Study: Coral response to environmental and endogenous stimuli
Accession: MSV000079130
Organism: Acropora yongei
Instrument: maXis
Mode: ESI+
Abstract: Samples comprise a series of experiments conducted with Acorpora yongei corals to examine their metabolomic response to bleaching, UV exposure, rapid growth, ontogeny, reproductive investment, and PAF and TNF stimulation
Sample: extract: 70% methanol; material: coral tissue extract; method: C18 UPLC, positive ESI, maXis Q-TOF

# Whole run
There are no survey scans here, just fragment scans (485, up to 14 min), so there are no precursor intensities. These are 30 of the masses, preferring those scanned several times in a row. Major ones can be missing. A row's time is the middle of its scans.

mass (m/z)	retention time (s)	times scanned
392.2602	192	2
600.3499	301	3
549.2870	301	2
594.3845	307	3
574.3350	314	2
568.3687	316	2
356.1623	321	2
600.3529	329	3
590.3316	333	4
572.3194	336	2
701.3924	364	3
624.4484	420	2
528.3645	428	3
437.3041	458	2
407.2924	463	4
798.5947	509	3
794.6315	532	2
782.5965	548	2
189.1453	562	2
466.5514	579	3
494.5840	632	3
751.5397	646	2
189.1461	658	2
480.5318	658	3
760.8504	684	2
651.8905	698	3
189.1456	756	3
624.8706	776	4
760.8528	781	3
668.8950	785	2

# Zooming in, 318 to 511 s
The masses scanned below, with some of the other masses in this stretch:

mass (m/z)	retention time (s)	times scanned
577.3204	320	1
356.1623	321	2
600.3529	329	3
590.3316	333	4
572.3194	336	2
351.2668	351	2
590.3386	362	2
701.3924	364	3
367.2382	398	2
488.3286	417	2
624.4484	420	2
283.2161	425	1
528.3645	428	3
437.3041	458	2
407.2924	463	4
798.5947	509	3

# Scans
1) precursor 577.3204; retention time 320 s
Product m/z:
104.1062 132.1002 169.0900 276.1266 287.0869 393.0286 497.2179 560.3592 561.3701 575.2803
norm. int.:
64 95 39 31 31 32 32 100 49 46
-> Tentative composition C24H45N6O10+. This spectrum alone may not be enough to confirm it. Estimated probability 0.50.
Peak formulas, by exact mass:
  276.1266 C16H14N5+
  104.1062 C5H14NO+

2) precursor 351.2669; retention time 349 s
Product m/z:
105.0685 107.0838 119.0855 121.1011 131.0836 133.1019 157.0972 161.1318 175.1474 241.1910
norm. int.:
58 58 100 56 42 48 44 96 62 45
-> Tentative composition C25H35O+. Estimated probability 0.57.
Peak formulas, by exact mass:
  175.1474 C13H19+
  161.1318 C12H17+
  133.1019 C10H13+
  131.0836 C10H11+
  121.1011 C9H13+
  119.0855 C9H11+
  107.0838 C8H11+
  105.0685 C8H9+

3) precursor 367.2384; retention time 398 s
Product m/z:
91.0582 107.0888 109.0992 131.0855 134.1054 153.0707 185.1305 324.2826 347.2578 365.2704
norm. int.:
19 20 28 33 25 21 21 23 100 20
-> Ion C23H31N2O2+, likely [M+H]+ of C23H30N2O2; structure open. Some main peaks are unassigned, so the spectrum may be mixed.

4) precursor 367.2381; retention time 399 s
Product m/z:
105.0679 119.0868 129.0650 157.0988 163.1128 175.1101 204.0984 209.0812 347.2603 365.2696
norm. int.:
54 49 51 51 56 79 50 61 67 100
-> Tentative composition C23H31N2O2+. A better scan would help confirm this. Some main peaks are unassigned, so the spectrum may be mixed.

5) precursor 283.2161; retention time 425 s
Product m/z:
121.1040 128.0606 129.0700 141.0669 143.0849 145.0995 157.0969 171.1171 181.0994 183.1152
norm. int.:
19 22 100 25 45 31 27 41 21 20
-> Tentative composition C19H27N2+. Some main peaks are unassigned, so the spectrum may be mixed.

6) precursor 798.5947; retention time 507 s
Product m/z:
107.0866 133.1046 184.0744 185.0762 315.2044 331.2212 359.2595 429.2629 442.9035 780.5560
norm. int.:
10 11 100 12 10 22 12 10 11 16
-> Ion C45H85NO8P+, likely [M+H]+ of C45H84NO8P; structure open. Estimated probability 0.75.
Peak formulas, by exact mass:
  359.2595 C23H35O3+
  107.0866 C8H11+

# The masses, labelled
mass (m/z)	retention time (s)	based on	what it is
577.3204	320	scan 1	tentatively C24H45N6O10+
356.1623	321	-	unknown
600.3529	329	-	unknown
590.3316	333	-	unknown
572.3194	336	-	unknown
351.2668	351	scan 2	tentatively C25H35O+
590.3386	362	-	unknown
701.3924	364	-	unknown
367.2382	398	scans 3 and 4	probably C23H30N2O2 [M+H]+ (the spectrum may be mixed)
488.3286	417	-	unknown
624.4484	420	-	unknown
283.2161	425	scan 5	tentatively C19H27N2+ (the spectrum may be mixed)
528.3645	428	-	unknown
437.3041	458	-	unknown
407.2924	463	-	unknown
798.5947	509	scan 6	probably C45H84NO8P [M+H]+